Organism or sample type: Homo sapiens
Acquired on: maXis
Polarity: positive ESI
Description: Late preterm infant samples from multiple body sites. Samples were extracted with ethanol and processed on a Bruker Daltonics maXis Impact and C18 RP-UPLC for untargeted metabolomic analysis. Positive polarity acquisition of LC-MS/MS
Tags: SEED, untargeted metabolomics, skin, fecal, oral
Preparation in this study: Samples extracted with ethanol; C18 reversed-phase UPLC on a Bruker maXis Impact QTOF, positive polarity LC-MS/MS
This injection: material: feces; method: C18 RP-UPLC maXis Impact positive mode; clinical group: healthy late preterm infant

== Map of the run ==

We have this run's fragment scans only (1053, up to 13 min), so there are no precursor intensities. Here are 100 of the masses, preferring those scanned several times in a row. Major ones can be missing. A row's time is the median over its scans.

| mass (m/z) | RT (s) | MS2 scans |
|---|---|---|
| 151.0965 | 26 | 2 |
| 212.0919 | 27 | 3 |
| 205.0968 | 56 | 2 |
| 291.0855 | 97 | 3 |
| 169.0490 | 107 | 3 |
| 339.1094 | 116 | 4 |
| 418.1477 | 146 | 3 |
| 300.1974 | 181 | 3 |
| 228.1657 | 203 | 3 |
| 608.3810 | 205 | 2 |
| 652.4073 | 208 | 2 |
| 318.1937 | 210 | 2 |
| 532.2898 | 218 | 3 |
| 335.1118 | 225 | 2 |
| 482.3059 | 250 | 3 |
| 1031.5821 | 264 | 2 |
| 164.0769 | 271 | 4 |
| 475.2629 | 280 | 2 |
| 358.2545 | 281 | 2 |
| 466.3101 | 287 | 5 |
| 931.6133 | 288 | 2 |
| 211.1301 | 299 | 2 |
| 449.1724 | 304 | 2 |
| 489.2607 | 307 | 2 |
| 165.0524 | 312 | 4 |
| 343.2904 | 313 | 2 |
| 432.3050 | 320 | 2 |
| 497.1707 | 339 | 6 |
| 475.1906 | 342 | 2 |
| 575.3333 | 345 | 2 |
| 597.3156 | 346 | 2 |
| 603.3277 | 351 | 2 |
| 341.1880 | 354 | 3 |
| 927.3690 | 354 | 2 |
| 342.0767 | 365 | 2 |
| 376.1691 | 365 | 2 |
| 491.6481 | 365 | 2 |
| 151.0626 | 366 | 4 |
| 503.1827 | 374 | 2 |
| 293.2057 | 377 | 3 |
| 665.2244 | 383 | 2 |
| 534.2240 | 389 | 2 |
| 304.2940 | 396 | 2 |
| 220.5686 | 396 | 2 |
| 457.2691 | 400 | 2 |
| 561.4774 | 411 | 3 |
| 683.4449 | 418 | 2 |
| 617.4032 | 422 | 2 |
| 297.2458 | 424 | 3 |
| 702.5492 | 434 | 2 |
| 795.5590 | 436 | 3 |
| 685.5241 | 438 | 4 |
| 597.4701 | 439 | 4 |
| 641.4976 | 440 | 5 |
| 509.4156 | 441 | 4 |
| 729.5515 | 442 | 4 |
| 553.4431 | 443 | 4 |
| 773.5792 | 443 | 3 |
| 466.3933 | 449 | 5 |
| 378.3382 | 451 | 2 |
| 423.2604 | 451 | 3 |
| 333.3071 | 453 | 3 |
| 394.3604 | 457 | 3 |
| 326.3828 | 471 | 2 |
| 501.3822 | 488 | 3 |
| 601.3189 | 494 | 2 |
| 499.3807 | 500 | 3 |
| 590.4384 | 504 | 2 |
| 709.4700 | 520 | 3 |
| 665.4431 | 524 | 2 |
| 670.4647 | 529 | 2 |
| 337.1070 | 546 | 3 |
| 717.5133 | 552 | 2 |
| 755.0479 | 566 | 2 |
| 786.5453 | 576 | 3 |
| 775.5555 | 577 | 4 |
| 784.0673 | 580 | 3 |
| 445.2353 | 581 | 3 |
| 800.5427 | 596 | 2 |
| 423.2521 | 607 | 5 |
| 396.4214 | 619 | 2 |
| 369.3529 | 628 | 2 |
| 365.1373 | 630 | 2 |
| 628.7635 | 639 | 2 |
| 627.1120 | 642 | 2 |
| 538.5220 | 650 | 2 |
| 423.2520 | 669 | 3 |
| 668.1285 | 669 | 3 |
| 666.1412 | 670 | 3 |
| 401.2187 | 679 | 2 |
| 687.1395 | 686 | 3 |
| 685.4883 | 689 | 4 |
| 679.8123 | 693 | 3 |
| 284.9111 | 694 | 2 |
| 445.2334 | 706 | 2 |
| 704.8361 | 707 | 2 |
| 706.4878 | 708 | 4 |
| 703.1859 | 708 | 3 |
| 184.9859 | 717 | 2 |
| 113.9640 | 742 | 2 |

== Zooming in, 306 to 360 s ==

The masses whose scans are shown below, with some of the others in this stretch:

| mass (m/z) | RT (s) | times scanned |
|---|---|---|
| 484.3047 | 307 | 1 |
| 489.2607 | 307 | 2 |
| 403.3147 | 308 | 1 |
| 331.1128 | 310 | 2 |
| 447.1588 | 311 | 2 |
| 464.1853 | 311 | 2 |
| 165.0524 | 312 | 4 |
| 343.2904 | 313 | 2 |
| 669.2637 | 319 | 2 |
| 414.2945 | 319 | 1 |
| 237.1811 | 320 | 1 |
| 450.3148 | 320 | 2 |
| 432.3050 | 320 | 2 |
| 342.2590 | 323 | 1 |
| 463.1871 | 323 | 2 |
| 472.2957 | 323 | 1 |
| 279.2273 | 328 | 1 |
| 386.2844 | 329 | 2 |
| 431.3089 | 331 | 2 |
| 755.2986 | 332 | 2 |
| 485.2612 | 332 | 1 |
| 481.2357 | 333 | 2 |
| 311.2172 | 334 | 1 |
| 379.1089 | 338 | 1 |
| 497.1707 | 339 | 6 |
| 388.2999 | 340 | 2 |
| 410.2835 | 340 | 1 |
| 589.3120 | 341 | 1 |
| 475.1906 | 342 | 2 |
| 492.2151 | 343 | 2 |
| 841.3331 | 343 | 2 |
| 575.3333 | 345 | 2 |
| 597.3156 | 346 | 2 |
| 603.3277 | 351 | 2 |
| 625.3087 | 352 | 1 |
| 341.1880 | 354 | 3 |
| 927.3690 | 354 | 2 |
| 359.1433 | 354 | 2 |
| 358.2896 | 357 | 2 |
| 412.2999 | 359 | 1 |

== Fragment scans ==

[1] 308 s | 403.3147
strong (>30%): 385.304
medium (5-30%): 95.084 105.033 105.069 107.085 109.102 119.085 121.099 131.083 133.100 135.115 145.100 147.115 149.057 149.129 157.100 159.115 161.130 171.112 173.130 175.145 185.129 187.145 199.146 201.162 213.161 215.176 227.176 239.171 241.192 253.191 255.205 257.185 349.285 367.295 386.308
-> Ion C26H43O3+, likely [M+H-2H2O]+ of C26H46O5; structure open. Class: Steroids and steroid derivatives.
Possible structures for C26H46O5 [M+H-2H2O]+ (probability):
0.12 CC(CCC(O)CCO)C1CCC2C3C(O)CC4CC(O)CCC4(C)C3CC(O)C12C
0.06 CC(O)C(O)CCC(C)C1CCC2C3C(O)CC4CC(O)CCC4(C)C3CC(O)C12C
0.05 CC(CCCC(O)CO)C1CCC2C3C(O)CC4CC(O)CCC4(C)C3CC(O)C12C (in silico)
0.77 not listed
Peak assignments:
385.304 C26H41O2+ loss of H2O
367.295 C26H39O+ loss of 2 H2O
349.285 C26H37+ loss of 3 H2O
241.192 C18H25+
227.176 C17H23+
213.161 C16H21+
201.162 C15H21+
199.146 C15H19+
161.130 C12H17+
159.115 C12H15+
157.100 C12H13+
149.057 C9H9O2+
147.115 C11H15+
145.100 C11H13+
135.115 C10H15+
133.100 C10H13+
131.083 C10H11+
121.099 C9H13+
119.085 C9H11+
109.102 C8H13+
107.085 C8H11+
105.069 C8H9+
105.033 C7H5O+
95.084 C7H11+

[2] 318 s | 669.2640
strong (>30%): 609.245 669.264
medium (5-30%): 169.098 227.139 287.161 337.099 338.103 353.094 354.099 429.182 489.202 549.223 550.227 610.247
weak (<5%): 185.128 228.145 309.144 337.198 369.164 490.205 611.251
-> Ion formula probably C30H46NaO15+. This scan alone may not settle the call.
Peak assignments:
669.264 C30H46NaO15+ precursor
609.245 C28H42NaO13+ loss of C2H4O2
549.223 C26H38NaO11+
489.202 C24H34NaO9+
429.182 C22H30NaO7+
369.164 C20H26NaO5+
227.139 C14H20NaO+

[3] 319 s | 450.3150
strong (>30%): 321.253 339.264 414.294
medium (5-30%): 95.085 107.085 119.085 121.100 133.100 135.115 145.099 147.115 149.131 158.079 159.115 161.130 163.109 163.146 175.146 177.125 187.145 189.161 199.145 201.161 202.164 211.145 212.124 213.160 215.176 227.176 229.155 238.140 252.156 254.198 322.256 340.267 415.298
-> [M+H]+ of C26H43NO5: Glycoursodeoxycholic acid, CC(CCC(=O)NCC(=O)O)C1CCC2C3C(O)CC4CC(O)CCC4(C)C3CCC12C, or an isomer much like it. Class: Steroids and steroid derivatives.
Possible structures for C26H43NO5 [M+H]+ (probability):
0.36 Glycoursodeoxycholic acid, CC(CCC(=O)NCC(=O)O)C1CCC2C3C(O)CC4CC(O)CCC4(C)C3CCC12C
0.10 glycodeoxycholic acid, CC(CCC(=O)NCC(=O)O)C1CCC2C3CCC4CC(O)CCC4(C)C3CC(O)C12C
0.05 Glycohyodeoxycholic acid, CC(CCC(=O)NCC(=O)O)C1CCC2C3CC(O)C4CC(O)CCC4(C)C3CCC12C
0.49 not listed
Peak assignments:
414.294 C26H40NO3+ loss of 2 H2O
339.264 C24H35O+
321.253 C24H33+
252.156 C14H22NO3+
238.140 C13H20NO3+
227.176 C17H23+
215.176 C16H23+
213.160 C16H21+
211.145 C16H19+
201.161 C15H21+
199.145 C15H19+
189.161 C14H21+
177.125 C12H17O+
175.146 C13H19+
163.146 C12H19+
161.130 C12H17+
159.115 C12H15+
158.079 C7H12NO3+
149.131 C11H17+
147.115 C11H15+
145.099 C11H13+
135.115 C10H15+
133.100 C10H13+
121.100 C9H13+
119.085 C9H11+
107.085 C8H11+
95.085 C7H11+

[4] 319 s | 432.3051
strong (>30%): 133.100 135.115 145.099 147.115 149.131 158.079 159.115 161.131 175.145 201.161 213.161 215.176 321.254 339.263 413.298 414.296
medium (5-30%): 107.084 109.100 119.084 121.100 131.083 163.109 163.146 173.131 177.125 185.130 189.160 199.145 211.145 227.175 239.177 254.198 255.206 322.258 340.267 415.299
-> Elutes with scan 3, and the two masses fit one molecule, C26H43NO5, as [M+H]+ there and [M+H-H2O]+ here. [M+H-H2O]+ of C26H43NO5; probably Glycoursodeoxycholic acid, CC(CCC(=O)NCC(=O)O)C1CCC2C3C(O)CC4CC(O)CCC4(C)C3CCC12C or a near isomer. Class: Steroids and steroid derivatives. This scan alone may not settle the call.
Possible structures (probability):
0.43 Glycoursodeoxycholic acid, CC(CCC(=O)NCC(=O)O)C1CCC2C3C(O)CC4CC(O)CCC4(C)C3CCC12C as [M+H-H2O]+
0.04 CC(CCC(=O)NCC(=O)O)C1CCC2C3CC=C4CC(O)CCC4(C)C3CCC12C as [M+H]+
0.03 Glycohyodeoxycholic acid, CC(CCC(=O)NCC(=O)O)C1CCC2C3CC(O)C4CC(O)CCC4(C)C3CCC12C as [M+H-H2O]+
0.50 not listed
Peak assignments:
414.296 C26H40NO3+ loss of H2O
339.263 C24H35O+ loss of C2H7NO3
321.254 C24H33+
239.177 C18H23+
213.161 C16H21+
211.145 C16H19+
201.161 C15H21+
199.145 C15H19+
185.130 C14H17+
177.125 C12H17O+
175.145 C13H19+
173.131 C13H17+
163.146 C12H19+
161.131 C12H17+
159.115 C12H15+
158.079 C7H12NO3+
149.131 C11H17+
147.115 C11H15+
145.099 C11H13+
135.115 C10H15+
133.100 C10H13+
131.083 C10H11+
121.100 C9H13+
119.084 C9H11+
109.100 C8H13+
107.084 C8H11+

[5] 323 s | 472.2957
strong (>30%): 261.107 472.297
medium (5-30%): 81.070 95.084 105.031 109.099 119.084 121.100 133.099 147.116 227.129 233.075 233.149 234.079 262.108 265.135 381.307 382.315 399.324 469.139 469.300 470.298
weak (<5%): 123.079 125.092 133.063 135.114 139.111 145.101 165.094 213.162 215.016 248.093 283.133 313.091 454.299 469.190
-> Elutes with scan 3, and together they fit one molecule, C26H43NO5, as [M+H]+ there and [M+Na]+ here. Tentatively Glycoursodeoxycholic acid, CC(CCC(=O)NCC(=O)O)C1CCC2C3C(O)CC4CC(O)CCC4(C)C3CCC12C or a related isomer (C26H43NO5, [M+Na]+). Another ion of the same compound would help confirm this.
Peak assignments:
472.297 C26H43NNaO5+ precursor
381.307 C25H42NaO+ loss of CHNO4
261.107 C13H18NaO4+
248.093 C13H14NO4+
233.149 C13H22NaO2+
233.075 C11H14NaO4+
227.129 C12H19O4+
147.116 C11H15+
145.101 C11H13+
139.111 C9H15O+
125.092 C6H14NaO+
81.070 C6H9+

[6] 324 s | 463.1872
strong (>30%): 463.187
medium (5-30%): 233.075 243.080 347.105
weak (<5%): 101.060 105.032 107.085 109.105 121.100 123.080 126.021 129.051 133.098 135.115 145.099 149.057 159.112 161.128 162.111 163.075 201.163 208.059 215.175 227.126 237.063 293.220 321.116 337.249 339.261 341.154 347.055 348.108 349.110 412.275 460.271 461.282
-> Ion formula probably C22H32NaO9+. This scan alone may not settle the call.
Peak assignments:
463.187 C22H32NaO9+ precursor
347.105 C16H20NaO7+
341.154 C15H26NaO7+
233.075 C11H14NaO4+
201.163 C15H21+
163.075 C10H11O2+
149.057 C7H10NaO2+
129.051 C4H10NaO3+
123.080 C8H11O+
121.100 C9H13+
101.060 C5H9O2+

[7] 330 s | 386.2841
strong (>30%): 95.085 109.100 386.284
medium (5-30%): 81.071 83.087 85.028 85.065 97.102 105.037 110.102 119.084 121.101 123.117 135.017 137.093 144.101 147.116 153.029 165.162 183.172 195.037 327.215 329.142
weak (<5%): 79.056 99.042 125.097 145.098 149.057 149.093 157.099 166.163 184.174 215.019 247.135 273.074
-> A weak lead: CAR 14:1;O, C21H39NO5, [M+H]+. This scan alone may not settle the call.
Peak assignments:
386.284 C21H40NO5+ precursor
327.215 C18H31O5+ loss of C3H9N
183.172 C12H23O+
165.162 C12H21+
157.099 C12H13+
149.057 C9H9O2+
147.116 C11H15+
144.101 C7H14NO2+
125.097 C8H13O+
123.117 C9H15+
121.101 C9H13+
119.084 C9H11+
109.100 C8H13+
99.042 C5H7O2+
97.102 C7H13+
95.085 C7H11+
85.065 C5H9O+
85.028 C4H5O2+
83.087 C6H11+
81.071 C6H9+
79.056 C6H7+

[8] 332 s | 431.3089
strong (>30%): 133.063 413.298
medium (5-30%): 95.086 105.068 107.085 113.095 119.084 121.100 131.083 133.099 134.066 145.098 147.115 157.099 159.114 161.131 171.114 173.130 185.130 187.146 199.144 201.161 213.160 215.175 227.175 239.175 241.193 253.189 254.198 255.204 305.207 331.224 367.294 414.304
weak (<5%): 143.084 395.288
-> Ion formula C27H43O4+; adduct and structure open. Class: Steroids and steroid derivatives. This scan alone may not settle the call.
Peak assignments:
413.298 C27H41O3+ loss of H2O
395.288 C27H39O2+ loss of 2 H2O
367.294 C26H39O+ loss of CH2O2 + H2O
331.224 C21H31O3+
305.207 C19H29O3+
241.193 C18H25+
201.161 C15H21+
187.146 C14H19+
185.130 C14H17+
173.130 C13H17+
171.114 C13H15+
161.131 C12H17+
159.114 C12H15+
157.099 C12H13+
147.115 C11H15+
143.084 C11H11+
133.099 C10H13+
133.063 C9H9O+
131.083 C10H11+
121.100 C9H13+
119.084 C9H11+
113.095 C7H13O+
107.085 C8H11+
105.068 C8H9+
95.086 C7H11+

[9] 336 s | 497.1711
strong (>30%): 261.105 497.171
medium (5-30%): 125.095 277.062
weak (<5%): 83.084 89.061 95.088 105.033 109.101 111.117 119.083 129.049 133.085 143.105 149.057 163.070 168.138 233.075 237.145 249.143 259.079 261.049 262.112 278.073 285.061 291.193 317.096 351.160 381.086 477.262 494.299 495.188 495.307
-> Ion formula C25H30NaO9+; adduct and structure open. This scan alone may not settle the call.

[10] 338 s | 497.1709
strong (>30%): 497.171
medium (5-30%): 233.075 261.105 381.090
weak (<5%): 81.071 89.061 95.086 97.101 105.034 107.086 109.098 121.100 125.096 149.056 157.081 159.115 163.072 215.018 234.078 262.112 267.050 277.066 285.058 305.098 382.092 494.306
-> Ion formula C25H30NaO9+; adduct and structure open. This scan alone may not settle the call.

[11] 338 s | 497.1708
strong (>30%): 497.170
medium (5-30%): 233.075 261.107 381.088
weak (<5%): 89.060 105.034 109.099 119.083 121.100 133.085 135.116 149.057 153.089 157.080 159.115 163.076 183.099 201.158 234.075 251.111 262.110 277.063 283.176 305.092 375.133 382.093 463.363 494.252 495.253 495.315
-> Ion C25H30NaO9+, likely [M+Na]+ of C25H30O9; structure open. Class: Benzene and substituted derivatives.
Peak assignments:
497.170 C25H30NaO9+ precursor
381.088 C19H18NaO7+
261.107 C13H18NaO4+
251.111 C10H19O7+
233.075 C11H14NaO4+
163.076 C10H11O2+
133.085 C6H13O3+
121.100 C9H13+
105.034 C7H5O+
89.060 C4H9O2+

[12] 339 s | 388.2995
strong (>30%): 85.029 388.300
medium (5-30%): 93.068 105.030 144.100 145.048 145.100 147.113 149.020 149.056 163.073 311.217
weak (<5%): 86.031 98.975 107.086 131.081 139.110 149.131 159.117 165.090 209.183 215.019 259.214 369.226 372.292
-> Ion formula probably C21H42NO5+. This scan alone may not settle the call.
Peak assignments:
388.300 C21H42NO5+ precursor
311.217 C18H31O4+
165.090 C10H13O2+
163.073 C10H11O2+
159.117 C12H15+
149.131 C11H17+
145.100 C11H13+
145.048 C6H9O4+
144.100 C7H14NO2+
139.110 C9H15O+
107.086 C8H11+
93.068 C7H9+
85.029 C4H5O2+

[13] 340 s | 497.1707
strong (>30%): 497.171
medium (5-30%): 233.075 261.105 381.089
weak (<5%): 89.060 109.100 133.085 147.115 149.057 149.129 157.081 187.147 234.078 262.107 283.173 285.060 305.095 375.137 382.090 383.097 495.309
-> Ion formula probably C25H30NaO9+. This scan alone may not settle the call.

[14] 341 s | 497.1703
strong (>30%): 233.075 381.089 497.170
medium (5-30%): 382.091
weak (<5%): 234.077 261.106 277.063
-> Ion C25H30NaO9+, likely [M+Na]+ of C25H30O9; structure open. Class: Benzene and substituted derivatives. This scan alone may not settle the call.
Peak assignments:
497.170 C25H30NaO9+ precursor
381.089 C19H18NaO7+
261.106 C13H18NaO4+
233.075 C11H14NaO4+

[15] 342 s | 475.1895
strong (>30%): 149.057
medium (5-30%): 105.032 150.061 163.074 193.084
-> Comes out with scan 11, and together they fit one molecule, C25H30O9, as [M+Na]+ there and [M+H]+ here. That would make the ion C25H31O9+.
Peak assignments:
193.084 C11H13O3+
163.074 C10H11O2+
149.057 C9H9O2+
105.032 C7H5O+

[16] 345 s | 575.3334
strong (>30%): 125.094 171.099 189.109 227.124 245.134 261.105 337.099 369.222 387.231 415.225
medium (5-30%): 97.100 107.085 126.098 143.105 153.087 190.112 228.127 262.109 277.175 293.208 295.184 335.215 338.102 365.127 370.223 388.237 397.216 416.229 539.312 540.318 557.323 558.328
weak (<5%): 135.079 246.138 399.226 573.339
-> Ion formula probably C29H51O11+.

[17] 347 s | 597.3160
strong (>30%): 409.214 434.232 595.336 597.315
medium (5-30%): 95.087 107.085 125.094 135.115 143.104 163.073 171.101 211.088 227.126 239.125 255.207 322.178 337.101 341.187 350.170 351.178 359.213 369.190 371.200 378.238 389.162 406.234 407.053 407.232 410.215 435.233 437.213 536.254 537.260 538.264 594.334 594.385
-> Ion formula probably C29H50NaO11+. This scan alone may not settle the call.
Peak assignments:
597.315 C29H50NaO11+ precursor
537.260 C26H42NaO10+ loss of C3H8O
437.213 C21H34NaO8+
409.214 C20H34NaO7+
371.200 C17H32NaO7+
171.101 C9H15O3+
163.073 C8H12NaO2+
107.085 C8H11+
95.087 C7H11+

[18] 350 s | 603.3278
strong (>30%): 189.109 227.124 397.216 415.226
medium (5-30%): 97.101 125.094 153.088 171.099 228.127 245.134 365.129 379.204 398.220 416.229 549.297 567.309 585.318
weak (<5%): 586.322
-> Ion formula probably C30H51O12+. Another ion of the same compound would help confirm this. Much of the strong signal is not assigned to this ion.

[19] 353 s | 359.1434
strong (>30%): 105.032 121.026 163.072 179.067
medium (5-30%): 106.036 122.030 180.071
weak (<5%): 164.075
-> Ion C20H23O6+, likely [M+H]+ of C20H22O6; structure open. This scan alone may not settle the call.
Peak assignments:
121.026 C7H5O2+
105.032 C7H5O+

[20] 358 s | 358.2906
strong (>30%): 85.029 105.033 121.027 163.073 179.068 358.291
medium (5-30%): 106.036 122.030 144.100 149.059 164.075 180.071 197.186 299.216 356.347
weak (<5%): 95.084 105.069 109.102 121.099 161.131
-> Ion formula C20H40NO4+; adduct and structure open. Class: Fatty Acyls. This scan alone may not settle the call.
Peak assignments:
358.291 C20H40NO4+ precursor
163.073 C10H11O2+
161.131 C12H17+
149.059 C9H9O2+
144.100 C7H14NO2+
121.099 C9H13+
121.027 C7H5O2+
109.102 C8H13+
105.069 C8H9+
105.033 C7H5O+
95.084 C7H11+
85.029 C4H5O2+

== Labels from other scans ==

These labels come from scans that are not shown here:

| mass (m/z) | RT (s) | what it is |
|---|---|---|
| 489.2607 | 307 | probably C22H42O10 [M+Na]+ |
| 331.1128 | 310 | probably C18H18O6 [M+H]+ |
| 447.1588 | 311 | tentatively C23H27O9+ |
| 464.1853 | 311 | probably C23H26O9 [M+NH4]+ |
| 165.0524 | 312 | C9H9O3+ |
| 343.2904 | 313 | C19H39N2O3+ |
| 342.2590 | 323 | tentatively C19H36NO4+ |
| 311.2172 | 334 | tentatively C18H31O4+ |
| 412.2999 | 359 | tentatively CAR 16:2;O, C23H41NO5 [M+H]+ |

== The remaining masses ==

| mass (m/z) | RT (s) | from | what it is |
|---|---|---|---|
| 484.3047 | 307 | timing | probably [M+NH4]+ of the molecule that gives 489.2607 (C22H42O10) |
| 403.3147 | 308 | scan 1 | probably C26H46O5 [M+H-2H2O]+ |
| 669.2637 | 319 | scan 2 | tentatively C30H46NaO15+ |
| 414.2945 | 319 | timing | probably [M+H-2H2O]+ of the molecule that gives 450.3148 (Glycoursodeoxycholic acid or an isomer) |
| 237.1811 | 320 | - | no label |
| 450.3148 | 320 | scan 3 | Glycoursodeoxycholic acid or an isomer, C26H43NO5 [M+H]+ |
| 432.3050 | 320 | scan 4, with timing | probably [M+H-H2O]+ of the molecule that gives 450.3148 (Glycoursodeoxycholic acid or an isomer) |
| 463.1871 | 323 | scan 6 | tentatively C22H32NaO9+ |
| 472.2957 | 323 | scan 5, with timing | probably [M+Na]+ of the molecule that gives 450.3148 (Glycoursodeoxycholic acid or an isomer) |
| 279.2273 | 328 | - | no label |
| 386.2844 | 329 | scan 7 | tentatively CAR 14:1;O, C21H39NO5 [M+H]+ |
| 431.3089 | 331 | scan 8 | probably C27H43O4+ |
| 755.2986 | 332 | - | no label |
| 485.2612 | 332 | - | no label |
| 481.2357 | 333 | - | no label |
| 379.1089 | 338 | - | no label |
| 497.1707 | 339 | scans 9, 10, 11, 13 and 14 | probably C25H30O9 [M+Na]+ |
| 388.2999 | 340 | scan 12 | tentatively C21H42NO5+ |
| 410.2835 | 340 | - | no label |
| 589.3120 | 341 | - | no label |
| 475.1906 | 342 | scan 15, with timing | probably [M+H]+ of the molecule that gives 497.1707 (C25H30O9) |
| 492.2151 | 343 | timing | probably [M+NH4]+ of the molecule that gives 497.1707 (C25H30O9) |
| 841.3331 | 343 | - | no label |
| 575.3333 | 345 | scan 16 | tentatively C29H51O11+ |
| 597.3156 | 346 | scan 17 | tentatively C29H50NaO11+ |
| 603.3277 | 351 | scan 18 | tentatively C30H51O12+ (the spectrum may be mixed) |
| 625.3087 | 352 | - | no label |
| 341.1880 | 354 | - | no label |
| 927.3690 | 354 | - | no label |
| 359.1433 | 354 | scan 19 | probably C20H22O6 [M+H]+ |
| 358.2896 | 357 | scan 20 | probably C20H40NO4+ |

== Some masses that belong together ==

- At 307 s, 2 masses probably come from one molecule, C22H42O10: 489.2607 [M+Na]+ and 484.3047 [M+NH4]+.
- At 320 s, 4 masses probably come from one molecule, Glycoursodeoxycholic acid or an isomer (C26H43NO5): 450.3148 [M+H]+, 472.2957 [M+Na]+, 432.3050 [M+H-H2O]+ and 414.2945 [M+H-2H2O]+.
- At 339 s, 3 masses probably come from one molecule, C25H30O9: 497.1707 [M+Na]+, 475.1906 [M+H]+ and 492.2151 [M+NH4]+.